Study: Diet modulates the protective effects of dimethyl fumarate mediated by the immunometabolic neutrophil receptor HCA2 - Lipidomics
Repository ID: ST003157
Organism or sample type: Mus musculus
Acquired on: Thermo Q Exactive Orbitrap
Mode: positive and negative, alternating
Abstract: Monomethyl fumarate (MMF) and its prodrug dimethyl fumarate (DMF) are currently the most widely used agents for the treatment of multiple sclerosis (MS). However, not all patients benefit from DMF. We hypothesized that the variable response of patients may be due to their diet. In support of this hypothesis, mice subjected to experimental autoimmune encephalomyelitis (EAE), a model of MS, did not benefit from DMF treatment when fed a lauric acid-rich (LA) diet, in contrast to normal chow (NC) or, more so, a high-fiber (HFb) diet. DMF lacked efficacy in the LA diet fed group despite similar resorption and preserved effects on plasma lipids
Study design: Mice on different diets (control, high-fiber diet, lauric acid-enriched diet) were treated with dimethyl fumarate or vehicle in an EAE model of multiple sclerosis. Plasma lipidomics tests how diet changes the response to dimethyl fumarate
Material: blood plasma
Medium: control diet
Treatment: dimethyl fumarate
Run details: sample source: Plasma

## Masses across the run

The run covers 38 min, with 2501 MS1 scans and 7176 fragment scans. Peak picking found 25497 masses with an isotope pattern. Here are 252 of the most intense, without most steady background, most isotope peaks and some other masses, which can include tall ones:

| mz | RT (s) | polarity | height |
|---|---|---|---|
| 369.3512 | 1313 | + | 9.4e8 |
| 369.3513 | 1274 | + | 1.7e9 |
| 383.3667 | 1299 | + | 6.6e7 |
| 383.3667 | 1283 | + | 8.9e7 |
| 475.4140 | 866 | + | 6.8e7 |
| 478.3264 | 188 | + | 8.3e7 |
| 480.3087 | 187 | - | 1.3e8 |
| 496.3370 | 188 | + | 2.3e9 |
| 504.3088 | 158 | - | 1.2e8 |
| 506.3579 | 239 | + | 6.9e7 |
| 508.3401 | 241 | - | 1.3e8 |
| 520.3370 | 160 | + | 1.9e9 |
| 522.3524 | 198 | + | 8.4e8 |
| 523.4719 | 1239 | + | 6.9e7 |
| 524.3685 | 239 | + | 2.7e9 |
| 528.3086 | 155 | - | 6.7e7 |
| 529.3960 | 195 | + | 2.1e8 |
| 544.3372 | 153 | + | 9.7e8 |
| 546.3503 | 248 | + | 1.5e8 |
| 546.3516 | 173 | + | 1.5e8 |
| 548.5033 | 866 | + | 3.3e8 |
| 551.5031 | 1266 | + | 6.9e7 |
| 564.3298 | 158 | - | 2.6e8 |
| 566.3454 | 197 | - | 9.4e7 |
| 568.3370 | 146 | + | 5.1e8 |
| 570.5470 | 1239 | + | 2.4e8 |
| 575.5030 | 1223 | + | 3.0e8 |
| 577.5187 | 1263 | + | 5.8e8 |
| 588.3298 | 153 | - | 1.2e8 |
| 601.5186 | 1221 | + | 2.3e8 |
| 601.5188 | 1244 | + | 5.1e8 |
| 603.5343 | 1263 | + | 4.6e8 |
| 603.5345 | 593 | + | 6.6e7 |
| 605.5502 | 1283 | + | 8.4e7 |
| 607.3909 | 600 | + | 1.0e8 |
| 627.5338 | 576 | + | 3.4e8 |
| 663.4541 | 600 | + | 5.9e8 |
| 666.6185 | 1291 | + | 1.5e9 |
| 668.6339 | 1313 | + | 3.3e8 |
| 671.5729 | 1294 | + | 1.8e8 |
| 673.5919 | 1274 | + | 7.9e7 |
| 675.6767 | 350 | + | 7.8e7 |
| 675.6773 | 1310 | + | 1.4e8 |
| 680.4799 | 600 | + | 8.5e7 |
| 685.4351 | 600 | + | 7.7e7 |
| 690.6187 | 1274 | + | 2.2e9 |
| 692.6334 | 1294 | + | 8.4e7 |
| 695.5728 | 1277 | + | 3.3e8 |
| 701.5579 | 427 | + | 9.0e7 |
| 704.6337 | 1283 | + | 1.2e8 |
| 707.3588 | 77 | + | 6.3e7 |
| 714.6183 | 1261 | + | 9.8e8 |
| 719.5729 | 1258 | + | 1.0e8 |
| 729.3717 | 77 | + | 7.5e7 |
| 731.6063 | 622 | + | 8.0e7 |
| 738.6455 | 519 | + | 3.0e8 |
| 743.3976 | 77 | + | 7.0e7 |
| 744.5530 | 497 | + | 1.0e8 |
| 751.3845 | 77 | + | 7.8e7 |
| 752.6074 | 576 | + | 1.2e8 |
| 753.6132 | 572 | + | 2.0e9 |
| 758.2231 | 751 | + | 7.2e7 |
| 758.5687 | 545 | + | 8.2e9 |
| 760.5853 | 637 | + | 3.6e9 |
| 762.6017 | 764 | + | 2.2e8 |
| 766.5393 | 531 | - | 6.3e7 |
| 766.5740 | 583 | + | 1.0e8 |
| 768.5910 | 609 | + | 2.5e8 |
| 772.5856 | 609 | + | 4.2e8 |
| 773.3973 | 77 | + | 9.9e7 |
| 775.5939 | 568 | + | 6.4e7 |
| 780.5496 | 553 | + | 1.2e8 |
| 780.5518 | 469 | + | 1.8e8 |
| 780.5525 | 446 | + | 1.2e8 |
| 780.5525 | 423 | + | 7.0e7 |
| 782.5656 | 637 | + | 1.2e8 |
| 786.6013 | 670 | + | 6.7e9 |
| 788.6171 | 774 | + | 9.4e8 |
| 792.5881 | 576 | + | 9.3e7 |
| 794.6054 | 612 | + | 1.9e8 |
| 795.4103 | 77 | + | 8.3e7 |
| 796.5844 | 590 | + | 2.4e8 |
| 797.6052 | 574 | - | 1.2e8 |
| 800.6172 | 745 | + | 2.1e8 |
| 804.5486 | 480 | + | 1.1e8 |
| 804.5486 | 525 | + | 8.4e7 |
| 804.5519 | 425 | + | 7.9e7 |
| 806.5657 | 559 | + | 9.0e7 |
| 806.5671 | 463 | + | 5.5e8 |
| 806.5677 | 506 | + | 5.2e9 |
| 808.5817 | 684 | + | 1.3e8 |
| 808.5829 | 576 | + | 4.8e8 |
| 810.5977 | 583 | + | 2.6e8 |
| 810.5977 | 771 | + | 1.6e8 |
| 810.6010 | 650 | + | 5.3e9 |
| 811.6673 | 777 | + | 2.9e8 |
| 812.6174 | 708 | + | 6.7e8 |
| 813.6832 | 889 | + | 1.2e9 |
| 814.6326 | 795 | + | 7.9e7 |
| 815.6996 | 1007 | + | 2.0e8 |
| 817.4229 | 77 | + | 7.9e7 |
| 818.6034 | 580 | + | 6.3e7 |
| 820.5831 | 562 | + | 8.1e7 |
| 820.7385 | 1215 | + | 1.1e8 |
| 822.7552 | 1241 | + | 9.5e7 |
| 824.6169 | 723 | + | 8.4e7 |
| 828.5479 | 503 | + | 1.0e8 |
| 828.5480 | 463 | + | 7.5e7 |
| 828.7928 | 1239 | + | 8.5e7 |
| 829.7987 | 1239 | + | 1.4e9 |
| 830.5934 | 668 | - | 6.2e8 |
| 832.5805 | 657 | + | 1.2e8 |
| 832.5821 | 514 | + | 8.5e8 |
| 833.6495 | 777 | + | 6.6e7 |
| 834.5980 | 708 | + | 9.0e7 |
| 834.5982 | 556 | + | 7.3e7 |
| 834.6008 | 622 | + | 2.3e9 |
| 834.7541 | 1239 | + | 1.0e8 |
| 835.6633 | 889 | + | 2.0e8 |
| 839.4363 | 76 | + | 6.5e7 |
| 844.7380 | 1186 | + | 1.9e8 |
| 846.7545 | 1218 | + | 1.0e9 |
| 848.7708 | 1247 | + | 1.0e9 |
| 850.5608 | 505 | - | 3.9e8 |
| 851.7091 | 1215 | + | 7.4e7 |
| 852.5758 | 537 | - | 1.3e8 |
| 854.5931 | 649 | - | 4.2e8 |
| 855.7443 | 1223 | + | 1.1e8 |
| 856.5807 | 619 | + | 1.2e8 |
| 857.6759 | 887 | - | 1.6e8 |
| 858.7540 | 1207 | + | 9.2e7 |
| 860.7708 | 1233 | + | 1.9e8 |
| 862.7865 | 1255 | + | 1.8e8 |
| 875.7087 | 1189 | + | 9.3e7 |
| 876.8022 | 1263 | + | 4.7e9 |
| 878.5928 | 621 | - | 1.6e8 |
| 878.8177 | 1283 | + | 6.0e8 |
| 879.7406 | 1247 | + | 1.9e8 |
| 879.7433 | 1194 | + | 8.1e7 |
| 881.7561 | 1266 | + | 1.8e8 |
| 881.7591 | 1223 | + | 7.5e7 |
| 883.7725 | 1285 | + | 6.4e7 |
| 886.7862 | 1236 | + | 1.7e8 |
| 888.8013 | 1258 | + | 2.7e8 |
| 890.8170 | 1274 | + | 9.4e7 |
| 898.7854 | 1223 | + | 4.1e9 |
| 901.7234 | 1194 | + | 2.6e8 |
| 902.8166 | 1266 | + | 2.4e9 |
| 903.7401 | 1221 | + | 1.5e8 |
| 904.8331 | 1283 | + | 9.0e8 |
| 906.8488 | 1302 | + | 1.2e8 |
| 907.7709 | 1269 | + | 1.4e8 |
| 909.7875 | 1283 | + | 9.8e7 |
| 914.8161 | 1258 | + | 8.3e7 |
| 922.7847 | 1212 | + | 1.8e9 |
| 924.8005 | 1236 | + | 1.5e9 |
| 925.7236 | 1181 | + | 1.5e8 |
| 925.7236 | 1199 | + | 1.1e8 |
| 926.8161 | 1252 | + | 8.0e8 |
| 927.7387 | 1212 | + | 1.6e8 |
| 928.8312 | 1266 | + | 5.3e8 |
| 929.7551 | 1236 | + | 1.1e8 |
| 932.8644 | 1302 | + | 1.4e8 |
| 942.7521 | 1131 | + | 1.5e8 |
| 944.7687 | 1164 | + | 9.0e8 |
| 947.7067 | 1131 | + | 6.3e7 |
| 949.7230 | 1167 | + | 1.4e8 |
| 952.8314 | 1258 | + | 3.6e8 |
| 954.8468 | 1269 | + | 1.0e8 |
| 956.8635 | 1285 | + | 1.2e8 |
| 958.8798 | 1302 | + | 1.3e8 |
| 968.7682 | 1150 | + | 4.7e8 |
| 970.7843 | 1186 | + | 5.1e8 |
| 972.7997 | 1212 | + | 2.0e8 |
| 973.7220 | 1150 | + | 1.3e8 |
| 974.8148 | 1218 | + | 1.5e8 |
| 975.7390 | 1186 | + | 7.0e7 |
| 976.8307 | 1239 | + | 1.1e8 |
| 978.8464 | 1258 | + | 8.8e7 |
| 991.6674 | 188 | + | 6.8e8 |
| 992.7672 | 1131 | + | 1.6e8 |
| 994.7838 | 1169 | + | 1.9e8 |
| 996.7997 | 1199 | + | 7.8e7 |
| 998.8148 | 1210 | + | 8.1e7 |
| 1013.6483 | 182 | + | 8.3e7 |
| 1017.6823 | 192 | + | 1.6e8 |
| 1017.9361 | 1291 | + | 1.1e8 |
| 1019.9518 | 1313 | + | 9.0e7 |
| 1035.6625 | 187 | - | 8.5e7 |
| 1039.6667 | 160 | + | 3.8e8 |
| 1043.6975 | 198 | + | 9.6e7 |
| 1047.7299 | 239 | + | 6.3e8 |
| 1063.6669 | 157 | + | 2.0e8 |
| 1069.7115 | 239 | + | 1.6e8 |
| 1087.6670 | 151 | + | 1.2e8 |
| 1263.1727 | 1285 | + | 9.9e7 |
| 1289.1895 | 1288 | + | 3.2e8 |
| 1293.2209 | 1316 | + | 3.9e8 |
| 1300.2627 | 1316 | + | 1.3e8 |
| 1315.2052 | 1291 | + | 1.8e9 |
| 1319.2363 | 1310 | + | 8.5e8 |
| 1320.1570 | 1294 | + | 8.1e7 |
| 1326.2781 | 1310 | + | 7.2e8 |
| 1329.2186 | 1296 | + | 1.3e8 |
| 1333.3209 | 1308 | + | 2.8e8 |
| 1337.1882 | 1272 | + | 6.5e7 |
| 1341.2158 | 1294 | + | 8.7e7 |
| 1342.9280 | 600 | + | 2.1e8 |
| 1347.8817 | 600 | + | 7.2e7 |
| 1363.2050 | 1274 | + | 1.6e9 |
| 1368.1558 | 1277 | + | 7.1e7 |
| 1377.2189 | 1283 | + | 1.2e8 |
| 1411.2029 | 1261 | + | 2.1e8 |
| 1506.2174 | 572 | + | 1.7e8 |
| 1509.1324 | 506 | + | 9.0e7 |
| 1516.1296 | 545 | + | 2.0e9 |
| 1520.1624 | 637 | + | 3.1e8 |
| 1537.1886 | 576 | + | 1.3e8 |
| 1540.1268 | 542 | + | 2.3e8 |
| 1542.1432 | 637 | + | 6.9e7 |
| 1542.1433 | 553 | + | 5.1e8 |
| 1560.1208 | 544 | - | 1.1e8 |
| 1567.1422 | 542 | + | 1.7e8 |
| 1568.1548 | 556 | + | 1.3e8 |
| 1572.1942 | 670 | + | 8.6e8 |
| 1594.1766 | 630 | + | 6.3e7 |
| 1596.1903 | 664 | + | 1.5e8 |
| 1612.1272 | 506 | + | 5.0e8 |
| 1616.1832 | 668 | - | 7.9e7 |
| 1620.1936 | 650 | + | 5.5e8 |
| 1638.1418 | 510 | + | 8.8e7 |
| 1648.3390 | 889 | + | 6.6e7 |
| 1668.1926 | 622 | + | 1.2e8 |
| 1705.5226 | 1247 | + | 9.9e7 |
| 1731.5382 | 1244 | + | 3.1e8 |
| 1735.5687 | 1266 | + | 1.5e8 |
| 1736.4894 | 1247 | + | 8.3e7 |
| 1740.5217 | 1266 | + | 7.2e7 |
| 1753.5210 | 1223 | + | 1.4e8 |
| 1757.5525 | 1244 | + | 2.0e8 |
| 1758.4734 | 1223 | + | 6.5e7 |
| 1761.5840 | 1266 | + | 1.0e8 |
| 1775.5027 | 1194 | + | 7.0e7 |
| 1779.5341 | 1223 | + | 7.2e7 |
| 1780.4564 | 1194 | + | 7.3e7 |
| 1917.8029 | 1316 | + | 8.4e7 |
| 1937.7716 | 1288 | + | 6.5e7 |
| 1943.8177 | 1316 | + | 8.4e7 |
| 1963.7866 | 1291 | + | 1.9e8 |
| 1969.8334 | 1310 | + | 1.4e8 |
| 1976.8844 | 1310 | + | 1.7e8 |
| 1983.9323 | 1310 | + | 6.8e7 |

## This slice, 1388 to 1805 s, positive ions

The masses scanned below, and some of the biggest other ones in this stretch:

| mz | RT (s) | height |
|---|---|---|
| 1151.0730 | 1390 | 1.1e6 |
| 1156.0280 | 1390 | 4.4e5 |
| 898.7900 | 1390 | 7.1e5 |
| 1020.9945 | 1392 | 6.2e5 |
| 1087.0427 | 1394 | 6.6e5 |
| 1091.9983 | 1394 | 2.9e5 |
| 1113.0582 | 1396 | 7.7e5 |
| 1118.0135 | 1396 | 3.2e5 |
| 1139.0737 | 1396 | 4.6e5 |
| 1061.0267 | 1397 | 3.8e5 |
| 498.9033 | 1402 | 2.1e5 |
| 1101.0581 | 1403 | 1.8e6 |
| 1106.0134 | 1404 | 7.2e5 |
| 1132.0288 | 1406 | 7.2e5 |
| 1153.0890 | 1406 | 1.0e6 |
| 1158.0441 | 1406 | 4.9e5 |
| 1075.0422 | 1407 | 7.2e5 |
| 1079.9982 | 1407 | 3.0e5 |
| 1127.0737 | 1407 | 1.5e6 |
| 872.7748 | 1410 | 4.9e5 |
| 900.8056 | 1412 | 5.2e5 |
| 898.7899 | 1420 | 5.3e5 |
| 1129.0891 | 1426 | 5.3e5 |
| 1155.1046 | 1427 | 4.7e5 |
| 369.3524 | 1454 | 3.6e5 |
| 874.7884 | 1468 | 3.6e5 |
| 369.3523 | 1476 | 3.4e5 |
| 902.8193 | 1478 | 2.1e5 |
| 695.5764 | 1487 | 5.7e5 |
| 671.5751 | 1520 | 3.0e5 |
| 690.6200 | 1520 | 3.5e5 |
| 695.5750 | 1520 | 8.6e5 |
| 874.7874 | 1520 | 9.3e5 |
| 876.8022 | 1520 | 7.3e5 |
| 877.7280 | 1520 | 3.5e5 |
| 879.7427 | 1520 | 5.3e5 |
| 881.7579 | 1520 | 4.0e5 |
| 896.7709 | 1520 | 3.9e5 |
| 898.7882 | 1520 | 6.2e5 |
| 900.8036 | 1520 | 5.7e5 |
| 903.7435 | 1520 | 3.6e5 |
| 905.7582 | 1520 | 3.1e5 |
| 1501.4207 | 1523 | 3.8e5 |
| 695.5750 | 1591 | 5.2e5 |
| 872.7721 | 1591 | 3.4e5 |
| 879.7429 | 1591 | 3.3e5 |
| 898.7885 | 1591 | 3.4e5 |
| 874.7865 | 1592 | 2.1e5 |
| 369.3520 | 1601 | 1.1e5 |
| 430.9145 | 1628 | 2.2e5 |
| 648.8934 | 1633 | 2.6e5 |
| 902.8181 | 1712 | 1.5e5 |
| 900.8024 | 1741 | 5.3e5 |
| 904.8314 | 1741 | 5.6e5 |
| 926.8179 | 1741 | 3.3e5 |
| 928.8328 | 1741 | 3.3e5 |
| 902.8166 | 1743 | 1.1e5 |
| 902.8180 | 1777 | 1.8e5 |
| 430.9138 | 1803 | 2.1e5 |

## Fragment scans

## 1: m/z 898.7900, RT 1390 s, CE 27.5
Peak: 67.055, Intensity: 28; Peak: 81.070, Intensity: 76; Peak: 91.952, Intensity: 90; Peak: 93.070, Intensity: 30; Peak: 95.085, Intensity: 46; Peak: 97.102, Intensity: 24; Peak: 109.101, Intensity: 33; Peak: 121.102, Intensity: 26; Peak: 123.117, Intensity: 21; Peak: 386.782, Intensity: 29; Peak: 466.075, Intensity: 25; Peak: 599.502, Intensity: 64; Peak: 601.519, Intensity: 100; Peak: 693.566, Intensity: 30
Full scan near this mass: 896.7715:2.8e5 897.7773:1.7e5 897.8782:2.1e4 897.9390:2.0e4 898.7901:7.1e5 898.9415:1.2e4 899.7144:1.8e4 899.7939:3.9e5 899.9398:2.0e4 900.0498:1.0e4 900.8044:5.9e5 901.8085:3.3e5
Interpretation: Ion formula C57H104NO6+; adduct and structure open. Class: Glycerolipids.
Annotated peaks: 67.055: C5H7+ | 81.070: C6H9+ | 93.070: C7H9+ | 95.085: C7H11+ | 97.102: C7H13+ | 109.101: C8H13+ | 121.102: C9H13+ | 123.117: C9H15+ | 599.502: C39H67O4+ | 601.519: C39H69O4+

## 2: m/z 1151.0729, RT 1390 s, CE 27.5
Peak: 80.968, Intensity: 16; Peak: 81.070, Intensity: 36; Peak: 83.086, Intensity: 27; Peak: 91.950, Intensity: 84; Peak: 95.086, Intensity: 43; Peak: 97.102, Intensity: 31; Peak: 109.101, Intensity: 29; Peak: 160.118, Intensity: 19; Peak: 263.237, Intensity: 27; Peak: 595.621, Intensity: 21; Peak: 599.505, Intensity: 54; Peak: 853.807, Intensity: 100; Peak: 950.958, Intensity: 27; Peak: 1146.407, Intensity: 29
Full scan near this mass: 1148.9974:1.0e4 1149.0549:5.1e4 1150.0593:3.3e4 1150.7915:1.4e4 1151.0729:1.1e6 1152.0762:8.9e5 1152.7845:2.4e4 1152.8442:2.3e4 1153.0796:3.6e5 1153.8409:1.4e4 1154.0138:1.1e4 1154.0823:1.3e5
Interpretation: Fragments with one fitting formula: 109.101 C8H13+, 97.102 C7H13+, 95.086 C7H11+, 83.086 C6H11+, 81.070 C6H9+.

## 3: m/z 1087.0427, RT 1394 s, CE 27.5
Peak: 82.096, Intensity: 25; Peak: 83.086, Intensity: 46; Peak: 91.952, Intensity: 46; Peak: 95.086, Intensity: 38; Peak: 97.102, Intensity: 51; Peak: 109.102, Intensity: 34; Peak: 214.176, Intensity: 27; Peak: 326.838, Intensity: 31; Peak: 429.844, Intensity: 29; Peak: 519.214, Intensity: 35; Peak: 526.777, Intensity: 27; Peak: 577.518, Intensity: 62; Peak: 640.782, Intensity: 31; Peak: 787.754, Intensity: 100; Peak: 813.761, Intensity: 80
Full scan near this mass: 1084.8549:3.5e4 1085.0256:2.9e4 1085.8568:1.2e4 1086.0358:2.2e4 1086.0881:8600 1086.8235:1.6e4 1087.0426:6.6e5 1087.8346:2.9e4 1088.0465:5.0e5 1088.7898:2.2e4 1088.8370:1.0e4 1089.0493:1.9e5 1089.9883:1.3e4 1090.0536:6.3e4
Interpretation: Fragments with one fitting formula: 109.102 C8H13+, 97.102 C7H13+, 95.086 C7H11+, 83.086 C6H11+.

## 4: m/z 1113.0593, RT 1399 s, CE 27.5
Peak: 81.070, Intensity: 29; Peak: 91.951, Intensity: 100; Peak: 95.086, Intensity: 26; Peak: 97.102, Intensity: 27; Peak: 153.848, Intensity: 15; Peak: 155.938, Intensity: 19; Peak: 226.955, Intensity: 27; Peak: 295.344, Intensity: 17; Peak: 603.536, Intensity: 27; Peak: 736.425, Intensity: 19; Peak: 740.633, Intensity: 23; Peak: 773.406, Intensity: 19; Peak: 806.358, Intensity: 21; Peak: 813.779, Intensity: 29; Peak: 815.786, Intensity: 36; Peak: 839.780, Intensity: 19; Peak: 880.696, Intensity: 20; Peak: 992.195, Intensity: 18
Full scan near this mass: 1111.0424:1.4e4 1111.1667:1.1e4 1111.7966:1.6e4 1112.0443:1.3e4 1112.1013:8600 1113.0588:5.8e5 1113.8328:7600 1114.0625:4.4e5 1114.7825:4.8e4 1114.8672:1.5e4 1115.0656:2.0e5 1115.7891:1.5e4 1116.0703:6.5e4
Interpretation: Fragments with one fitting formula: 97.102 C7H13+, 95.086 C7H11+, 81.070 C6H9+.

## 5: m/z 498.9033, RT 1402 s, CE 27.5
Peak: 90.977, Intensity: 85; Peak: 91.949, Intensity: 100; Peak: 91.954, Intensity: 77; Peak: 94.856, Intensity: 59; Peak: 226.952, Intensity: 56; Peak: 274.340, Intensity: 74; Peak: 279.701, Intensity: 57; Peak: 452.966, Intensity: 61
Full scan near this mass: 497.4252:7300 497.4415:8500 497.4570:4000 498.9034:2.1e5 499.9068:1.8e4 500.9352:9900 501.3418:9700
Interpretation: Reads as salt cluster ion.

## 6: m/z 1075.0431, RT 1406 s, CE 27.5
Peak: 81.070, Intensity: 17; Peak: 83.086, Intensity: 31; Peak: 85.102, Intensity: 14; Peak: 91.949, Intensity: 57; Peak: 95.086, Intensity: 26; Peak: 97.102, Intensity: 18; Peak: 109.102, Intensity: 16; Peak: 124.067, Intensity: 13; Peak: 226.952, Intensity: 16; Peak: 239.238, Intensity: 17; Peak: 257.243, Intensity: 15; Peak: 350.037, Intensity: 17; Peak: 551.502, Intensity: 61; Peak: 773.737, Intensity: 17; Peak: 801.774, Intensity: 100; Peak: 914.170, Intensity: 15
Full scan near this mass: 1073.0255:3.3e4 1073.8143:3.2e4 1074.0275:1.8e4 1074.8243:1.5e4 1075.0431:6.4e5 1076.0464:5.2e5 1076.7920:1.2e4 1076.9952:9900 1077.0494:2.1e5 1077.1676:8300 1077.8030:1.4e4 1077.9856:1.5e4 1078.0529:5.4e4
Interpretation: Fragments with one fitting formula: 109.102 C8H13+, 97.102 C7H13+, 95.086 C7H11+, 85.102 C6H13+, 83.086 C6H11+, 81.070 C6H9+.

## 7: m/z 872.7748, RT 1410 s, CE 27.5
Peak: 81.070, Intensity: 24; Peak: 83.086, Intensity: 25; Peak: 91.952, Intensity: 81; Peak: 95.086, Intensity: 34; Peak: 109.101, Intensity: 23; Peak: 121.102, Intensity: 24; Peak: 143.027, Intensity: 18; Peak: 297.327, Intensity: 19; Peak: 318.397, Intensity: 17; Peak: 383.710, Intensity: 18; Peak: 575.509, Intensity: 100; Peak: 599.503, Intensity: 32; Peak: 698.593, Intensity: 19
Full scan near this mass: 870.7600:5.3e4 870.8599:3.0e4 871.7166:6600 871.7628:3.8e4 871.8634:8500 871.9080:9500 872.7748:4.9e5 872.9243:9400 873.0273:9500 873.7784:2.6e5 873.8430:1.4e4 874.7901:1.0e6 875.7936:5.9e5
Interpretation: Level 3: TG 52:4 | C55H98O6 | [M+NH4]+.
Annotated peaks: 81.070: C6H9+ | 83.086: C6H11+ | 95.086: C7H11+ | 109.101: C8H13+ | 121.102: C9H13+ | 575.509: C37H67O4+ | 599.503: C39H67O4+

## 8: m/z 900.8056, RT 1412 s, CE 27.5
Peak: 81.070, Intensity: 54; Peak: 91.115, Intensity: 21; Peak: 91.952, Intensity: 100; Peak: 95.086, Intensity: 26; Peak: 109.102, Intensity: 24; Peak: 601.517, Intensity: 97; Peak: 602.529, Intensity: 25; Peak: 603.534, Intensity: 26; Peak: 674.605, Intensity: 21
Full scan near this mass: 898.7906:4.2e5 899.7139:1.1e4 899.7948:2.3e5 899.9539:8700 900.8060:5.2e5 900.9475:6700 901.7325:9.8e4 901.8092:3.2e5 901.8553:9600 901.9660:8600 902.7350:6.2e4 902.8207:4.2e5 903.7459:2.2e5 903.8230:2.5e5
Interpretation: Ion formula C57H106NO6+; adduct and structure open. Class: Glycerolipids. This scan alone may not settle the call.
Annotated peaks: 81.070: C6H9+ | 95.086: C7H11+ | 109.102: C8H13+ | 601.517: C39H69O4+ | 603.534: C39H71O4+ | 674.605: C43H80NO4+

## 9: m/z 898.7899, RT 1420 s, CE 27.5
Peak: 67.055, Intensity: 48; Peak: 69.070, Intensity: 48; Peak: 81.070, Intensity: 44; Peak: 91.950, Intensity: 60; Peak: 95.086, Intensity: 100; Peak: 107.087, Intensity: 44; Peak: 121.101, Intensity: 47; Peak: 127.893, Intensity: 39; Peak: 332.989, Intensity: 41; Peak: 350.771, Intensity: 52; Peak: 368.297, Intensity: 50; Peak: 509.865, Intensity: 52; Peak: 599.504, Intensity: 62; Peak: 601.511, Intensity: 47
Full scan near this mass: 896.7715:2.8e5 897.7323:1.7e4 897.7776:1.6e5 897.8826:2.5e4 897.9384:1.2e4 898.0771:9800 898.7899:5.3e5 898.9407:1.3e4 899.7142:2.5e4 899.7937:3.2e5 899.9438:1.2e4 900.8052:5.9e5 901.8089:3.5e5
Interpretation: Best ion formula, uncertain: C57H104NO6+.
Annotated peaks: 67.055: C5H7+ | 69.070: C5H9+ | 81.070: C6H9+ | 95.086: C7H11+ | 107.087: C8H11+ | 121.101: C9H13+ | 368.297: C25H38NO+ | 599.504: C39H67O4+

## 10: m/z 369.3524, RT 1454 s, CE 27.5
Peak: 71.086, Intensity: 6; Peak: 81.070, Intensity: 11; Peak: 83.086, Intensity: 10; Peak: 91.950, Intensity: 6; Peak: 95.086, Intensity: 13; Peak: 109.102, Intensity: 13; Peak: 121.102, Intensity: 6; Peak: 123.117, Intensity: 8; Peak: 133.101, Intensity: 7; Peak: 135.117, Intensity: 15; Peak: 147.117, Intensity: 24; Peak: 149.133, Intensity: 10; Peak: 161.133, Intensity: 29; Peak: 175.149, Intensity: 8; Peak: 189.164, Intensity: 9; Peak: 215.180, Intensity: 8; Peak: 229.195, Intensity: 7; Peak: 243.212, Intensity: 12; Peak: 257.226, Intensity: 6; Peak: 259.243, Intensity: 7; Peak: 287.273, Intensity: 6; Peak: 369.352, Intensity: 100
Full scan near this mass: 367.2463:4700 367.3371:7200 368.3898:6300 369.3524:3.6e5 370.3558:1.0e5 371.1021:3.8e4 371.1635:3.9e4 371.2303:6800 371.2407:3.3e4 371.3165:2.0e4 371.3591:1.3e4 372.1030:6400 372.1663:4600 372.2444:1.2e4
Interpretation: Ion formula C27H45+; adduct and structure open.
Annotated peaks: 71.086: C5H11+ | 81.070: C6H9+ | 83.086: C6H11+ | 95.086: C7H11+ | 109.102: C8H13+ | 121.102: C9H13+ | 123.117: C9H15+ | 133.101: C10H13+ | 135.117: C10H15+ | 147.117: C11H15+ | 149.133: C11H17+ | 161.133: C12H17+ | 175.149: C13H19+ | 189.164: C14H21+ | 215.180: C16H23+ | 229.195: C17H25+ | 243.212: C18H27+ | 257.226: C19H29+ | 259.243: C19H31+ | 287.273: C21H35+ | 369.352: C27H45+ (precursor)

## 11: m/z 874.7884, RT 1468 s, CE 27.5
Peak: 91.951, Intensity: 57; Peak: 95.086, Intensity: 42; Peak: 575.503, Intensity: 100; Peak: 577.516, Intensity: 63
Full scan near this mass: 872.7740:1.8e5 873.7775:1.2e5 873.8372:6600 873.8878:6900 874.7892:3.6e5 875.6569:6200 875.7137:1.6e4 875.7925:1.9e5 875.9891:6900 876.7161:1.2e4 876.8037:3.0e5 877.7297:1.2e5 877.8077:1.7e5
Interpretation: Likely formula C55H100O6 ([M+NH4]+, ion C55H104NO6+). Class: Glycerolipids.
Annotated peaks: 95.086: C7H11+ | 575.503: C37H67O4+

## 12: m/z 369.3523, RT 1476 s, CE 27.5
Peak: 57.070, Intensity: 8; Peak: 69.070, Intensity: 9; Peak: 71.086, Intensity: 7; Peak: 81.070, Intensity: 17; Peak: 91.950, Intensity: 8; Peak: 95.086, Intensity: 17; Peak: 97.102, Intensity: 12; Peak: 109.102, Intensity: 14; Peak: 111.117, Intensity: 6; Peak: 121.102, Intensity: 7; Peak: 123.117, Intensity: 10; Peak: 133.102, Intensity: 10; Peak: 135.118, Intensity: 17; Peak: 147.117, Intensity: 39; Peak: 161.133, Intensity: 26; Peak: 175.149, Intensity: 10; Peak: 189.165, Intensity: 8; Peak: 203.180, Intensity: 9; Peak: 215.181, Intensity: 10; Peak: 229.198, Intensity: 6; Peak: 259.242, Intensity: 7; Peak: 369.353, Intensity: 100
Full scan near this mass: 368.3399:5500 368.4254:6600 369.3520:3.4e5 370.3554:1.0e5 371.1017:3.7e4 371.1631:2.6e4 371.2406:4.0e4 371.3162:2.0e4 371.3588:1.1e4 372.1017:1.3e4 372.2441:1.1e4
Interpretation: Ion formula C27H45+; adduct and structure open. Class: Steroids and steroid derivatives.
Annotated peaks: 57.070: C4H9+ | 69.070: C5H9+ | 71.086: C5H11+ | 81.070: C6H9+ | 95.086: C7H11+ | 97.102: C7H13+ | 109.102: C8H13+ | 111.117: C8H15+ | 121.102: C9H13+ | 123.117: C9H15+ | 133.102: C10H13+ | 135.118: C10H15+ | 147.117: C11H15+ | 161.133: C12H17+ | 175.149: C13H19+ | 189.165: C14H21+ | 203.180: C15H23+ | 215.181: C16H23+ | 229.198: C17H25+ | 259.242: C19H31+ | 369.353: C27H45+ (precursor)

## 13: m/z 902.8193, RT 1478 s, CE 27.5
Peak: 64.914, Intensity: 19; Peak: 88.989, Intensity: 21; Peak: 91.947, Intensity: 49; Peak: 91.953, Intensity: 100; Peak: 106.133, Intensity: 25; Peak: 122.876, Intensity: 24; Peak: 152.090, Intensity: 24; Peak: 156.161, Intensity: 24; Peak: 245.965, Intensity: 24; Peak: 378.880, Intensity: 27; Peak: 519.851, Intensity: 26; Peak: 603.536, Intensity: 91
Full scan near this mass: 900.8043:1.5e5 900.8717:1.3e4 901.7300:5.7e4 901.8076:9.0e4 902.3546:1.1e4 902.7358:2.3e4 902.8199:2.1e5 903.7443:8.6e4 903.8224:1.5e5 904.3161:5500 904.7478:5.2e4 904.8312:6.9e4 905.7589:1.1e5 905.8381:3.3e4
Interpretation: [M+NH4]+ of TG 54:3, C57H104O6 (rule-based lipid annotation). Sum composition; the individual chains are not resolved.
Annotated peaks: 603.536: C39H71O4+

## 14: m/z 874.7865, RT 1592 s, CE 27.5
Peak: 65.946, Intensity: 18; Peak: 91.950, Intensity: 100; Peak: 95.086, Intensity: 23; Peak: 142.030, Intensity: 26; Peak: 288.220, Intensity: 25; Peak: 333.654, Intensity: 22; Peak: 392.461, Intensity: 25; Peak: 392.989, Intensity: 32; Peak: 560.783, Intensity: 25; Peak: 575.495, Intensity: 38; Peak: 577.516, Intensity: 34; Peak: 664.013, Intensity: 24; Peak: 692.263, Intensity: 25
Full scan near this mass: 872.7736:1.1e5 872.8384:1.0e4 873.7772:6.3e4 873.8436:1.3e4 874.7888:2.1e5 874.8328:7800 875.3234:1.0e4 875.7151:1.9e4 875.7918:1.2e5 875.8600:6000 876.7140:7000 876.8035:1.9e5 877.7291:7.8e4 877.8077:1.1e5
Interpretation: Best ion formula, uncertain: C55H104NO6+. This scan alone may not settle the call. Much of the strong signal is not assigned to this ion.

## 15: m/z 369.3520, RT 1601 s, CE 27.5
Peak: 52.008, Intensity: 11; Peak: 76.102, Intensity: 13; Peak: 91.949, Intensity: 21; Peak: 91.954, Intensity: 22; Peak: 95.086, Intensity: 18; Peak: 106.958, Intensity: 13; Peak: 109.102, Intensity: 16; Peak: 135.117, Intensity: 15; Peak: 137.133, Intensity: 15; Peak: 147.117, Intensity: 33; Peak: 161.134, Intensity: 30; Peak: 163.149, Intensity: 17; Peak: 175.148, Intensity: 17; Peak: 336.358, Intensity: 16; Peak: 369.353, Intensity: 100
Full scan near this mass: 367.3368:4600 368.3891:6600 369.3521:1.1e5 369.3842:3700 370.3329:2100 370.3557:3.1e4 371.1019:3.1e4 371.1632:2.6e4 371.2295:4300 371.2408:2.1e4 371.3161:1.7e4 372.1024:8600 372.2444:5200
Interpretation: Best ion formula, uncertain: C27H45+.
Annotated peaks: 95.086: C7H11+ | 109.102: C8H13+ | 135.117: C10H15+ | 137.133: C10H17+ | 147.117: C11H15+ | 161.134: C12H17+ | 163.149: C12H19+ | 175.148: C13H19+ | 369.353: C27H45+ (precursor)

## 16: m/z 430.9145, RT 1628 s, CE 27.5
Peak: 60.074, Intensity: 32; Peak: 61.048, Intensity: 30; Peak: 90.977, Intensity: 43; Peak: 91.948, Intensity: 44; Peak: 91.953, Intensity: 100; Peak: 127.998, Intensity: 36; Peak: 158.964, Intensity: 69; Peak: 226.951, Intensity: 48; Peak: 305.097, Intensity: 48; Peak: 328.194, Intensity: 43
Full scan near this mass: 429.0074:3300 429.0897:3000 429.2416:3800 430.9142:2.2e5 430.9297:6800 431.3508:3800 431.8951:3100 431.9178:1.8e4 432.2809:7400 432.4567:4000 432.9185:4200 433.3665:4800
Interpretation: Reads as salt cluster ion. This scan alone may not settle the call.

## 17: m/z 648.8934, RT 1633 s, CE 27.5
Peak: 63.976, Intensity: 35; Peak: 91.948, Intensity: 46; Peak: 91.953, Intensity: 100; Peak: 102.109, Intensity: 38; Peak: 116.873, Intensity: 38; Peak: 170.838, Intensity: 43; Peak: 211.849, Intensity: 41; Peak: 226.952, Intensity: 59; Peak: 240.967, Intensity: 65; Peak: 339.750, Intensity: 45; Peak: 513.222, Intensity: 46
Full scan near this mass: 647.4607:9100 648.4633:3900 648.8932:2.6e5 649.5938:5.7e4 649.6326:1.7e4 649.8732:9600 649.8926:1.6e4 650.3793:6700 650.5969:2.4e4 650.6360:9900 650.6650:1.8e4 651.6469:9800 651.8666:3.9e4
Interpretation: Reads as inorganic or metal-containing ion.

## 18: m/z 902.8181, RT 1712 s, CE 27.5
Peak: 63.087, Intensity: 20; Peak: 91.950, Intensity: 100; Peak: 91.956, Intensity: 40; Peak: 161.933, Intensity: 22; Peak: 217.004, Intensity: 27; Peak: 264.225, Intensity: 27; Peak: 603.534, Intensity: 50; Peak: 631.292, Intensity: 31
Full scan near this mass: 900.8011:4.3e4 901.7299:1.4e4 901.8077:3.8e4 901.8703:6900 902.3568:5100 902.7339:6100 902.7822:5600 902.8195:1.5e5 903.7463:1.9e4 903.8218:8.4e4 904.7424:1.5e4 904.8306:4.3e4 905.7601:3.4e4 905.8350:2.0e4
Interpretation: Level 3: TG 54:3 | C57H104O6 | [M+NH4]+.
Annotated peaks: 603.534: C39H71O4+

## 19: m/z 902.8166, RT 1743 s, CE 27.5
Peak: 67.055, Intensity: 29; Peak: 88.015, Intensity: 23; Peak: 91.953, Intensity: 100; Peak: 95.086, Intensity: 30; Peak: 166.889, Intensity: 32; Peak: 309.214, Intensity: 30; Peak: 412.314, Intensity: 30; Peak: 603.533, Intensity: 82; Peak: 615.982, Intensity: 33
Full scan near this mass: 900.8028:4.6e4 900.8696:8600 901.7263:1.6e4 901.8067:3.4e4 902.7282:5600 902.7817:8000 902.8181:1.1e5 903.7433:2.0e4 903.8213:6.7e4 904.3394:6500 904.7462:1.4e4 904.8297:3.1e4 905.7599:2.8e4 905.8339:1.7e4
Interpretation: Ion formula C57H108NO6+; adduct and structure open. Class: Glycerolipids.
Annotated peaks: 67.055: C5H7+ | 95.086: C7H11+ | 603.533: C39H71O4+

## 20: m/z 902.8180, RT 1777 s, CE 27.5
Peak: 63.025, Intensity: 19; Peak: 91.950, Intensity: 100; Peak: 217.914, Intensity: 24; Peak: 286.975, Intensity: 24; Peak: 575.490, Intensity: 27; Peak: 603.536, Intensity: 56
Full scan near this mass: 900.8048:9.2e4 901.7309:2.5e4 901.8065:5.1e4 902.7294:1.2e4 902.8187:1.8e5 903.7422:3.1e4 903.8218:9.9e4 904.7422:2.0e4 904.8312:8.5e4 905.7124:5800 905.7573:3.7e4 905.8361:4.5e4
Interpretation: Ion formula C57H108NO6+; adduct and structure open. Much of the strong signal is not assigned to this ion.

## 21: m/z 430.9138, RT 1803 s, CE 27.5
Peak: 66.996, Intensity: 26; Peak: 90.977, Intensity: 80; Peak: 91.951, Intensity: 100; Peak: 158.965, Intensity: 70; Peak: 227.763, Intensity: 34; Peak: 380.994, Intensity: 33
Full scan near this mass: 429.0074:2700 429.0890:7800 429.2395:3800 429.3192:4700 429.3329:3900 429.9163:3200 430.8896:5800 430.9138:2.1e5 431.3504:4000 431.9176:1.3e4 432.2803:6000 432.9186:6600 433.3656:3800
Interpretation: Reads as salt cluster ion.

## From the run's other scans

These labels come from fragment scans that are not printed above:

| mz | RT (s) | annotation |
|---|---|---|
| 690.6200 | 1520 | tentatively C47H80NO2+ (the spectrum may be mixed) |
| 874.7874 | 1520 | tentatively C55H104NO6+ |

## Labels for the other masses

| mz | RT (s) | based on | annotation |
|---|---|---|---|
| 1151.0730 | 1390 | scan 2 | not assigned |
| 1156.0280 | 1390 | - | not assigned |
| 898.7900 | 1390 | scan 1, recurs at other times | C57H104NO6+ (perhaps background, or a peak's tail) |
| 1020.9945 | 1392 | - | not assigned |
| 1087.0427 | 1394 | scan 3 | not assigned |
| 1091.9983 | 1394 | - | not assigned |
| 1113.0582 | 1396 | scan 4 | not assigned |
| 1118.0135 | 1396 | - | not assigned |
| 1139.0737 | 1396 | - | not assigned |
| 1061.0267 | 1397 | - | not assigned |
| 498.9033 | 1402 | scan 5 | probably a salt cluster ion |
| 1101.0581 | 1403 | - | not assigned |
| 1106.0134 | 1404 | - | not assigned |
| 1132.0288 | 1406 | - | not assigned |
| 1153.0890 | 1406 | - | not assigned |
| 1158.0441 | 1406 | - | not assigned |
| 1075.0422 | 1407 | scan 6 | not assigned |
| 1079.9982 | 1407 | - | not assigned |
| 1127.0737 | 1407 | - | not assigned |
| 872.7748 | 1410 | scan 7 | TG 52:4, C55H98O6 [M+NH4]+ |
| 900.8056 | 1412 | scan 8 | probably C57H106NO6+ |
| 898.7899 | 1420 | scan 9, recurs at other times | tentatively C57H104NO6+ (perhaps background, or a peak's tail) |
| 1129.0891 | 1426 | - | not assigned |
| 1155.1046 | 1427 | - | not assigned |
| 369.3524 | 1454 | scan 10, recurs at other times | C27H45+ (perhaps background, or a peak's tail) |
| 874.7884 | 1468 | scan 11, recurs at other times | probably C55H100O6 [M+NH4]+ (perhaps background, or a peak's tail) |
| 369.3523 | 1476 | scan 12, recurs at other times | C27H45+ (perhaps background, or a peak's tail) |
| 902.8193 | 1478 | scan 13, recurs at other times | TG 54:3, C57H104O6 [M+NH4]+ (perhaps background, or a peak's tail) |
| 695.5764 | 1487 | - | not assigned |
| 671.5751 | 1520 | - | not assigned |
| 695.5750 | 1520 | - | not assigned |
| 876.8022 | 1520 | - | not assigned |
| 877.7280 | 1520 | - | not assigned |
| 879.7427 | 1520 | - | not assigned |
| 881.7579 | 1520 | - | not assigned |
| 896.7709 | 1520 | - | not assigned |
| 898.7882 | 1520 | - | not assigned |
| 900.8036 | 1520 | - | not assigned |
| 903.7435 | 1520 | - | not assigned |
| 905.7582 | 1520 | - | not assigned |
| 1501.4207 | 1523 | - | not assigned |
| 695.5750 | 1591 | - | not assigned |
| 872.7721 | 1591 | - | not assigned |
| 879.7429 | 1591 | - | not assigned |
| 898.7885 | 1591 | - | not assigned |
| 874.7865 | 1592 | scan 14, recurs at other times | tentatively C55H104NO6+ (the spectrum may be mixed) (perhaps background, or a peak's tail) |
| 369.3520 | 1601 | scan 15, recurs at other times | tentatively C27H45+ (perhaps background, or a peak's tail) |
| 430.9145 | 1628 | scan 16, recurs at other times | probably a salt cluster ion (perhaps background, or a peak's tail) |
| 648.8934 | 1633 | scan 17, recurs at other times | probably an inorganic or metal-containing ion (perhaps background, or a peak's tail) |
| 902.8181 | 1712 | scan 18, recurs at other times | TG 54:3, C57H104O6 [M+NH4]+ (perhaps background, or a peak's tail) |
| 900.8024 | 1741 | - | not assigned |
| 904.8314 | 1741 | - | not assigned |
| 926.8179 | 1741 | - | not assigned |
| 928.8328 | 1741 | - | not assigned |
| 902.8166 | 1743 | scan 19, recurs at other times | C57H108NO6+ (perhaps background, or a peak's tail) |
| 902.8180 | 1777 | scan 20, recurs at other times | probably C57H108NO6+ (the spectrum may be mixed) (perhaps background, or a peak's tail) |
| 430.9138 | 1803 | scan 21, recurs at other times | probably a salt cluster ion (perhaps background, or a peak's tail) |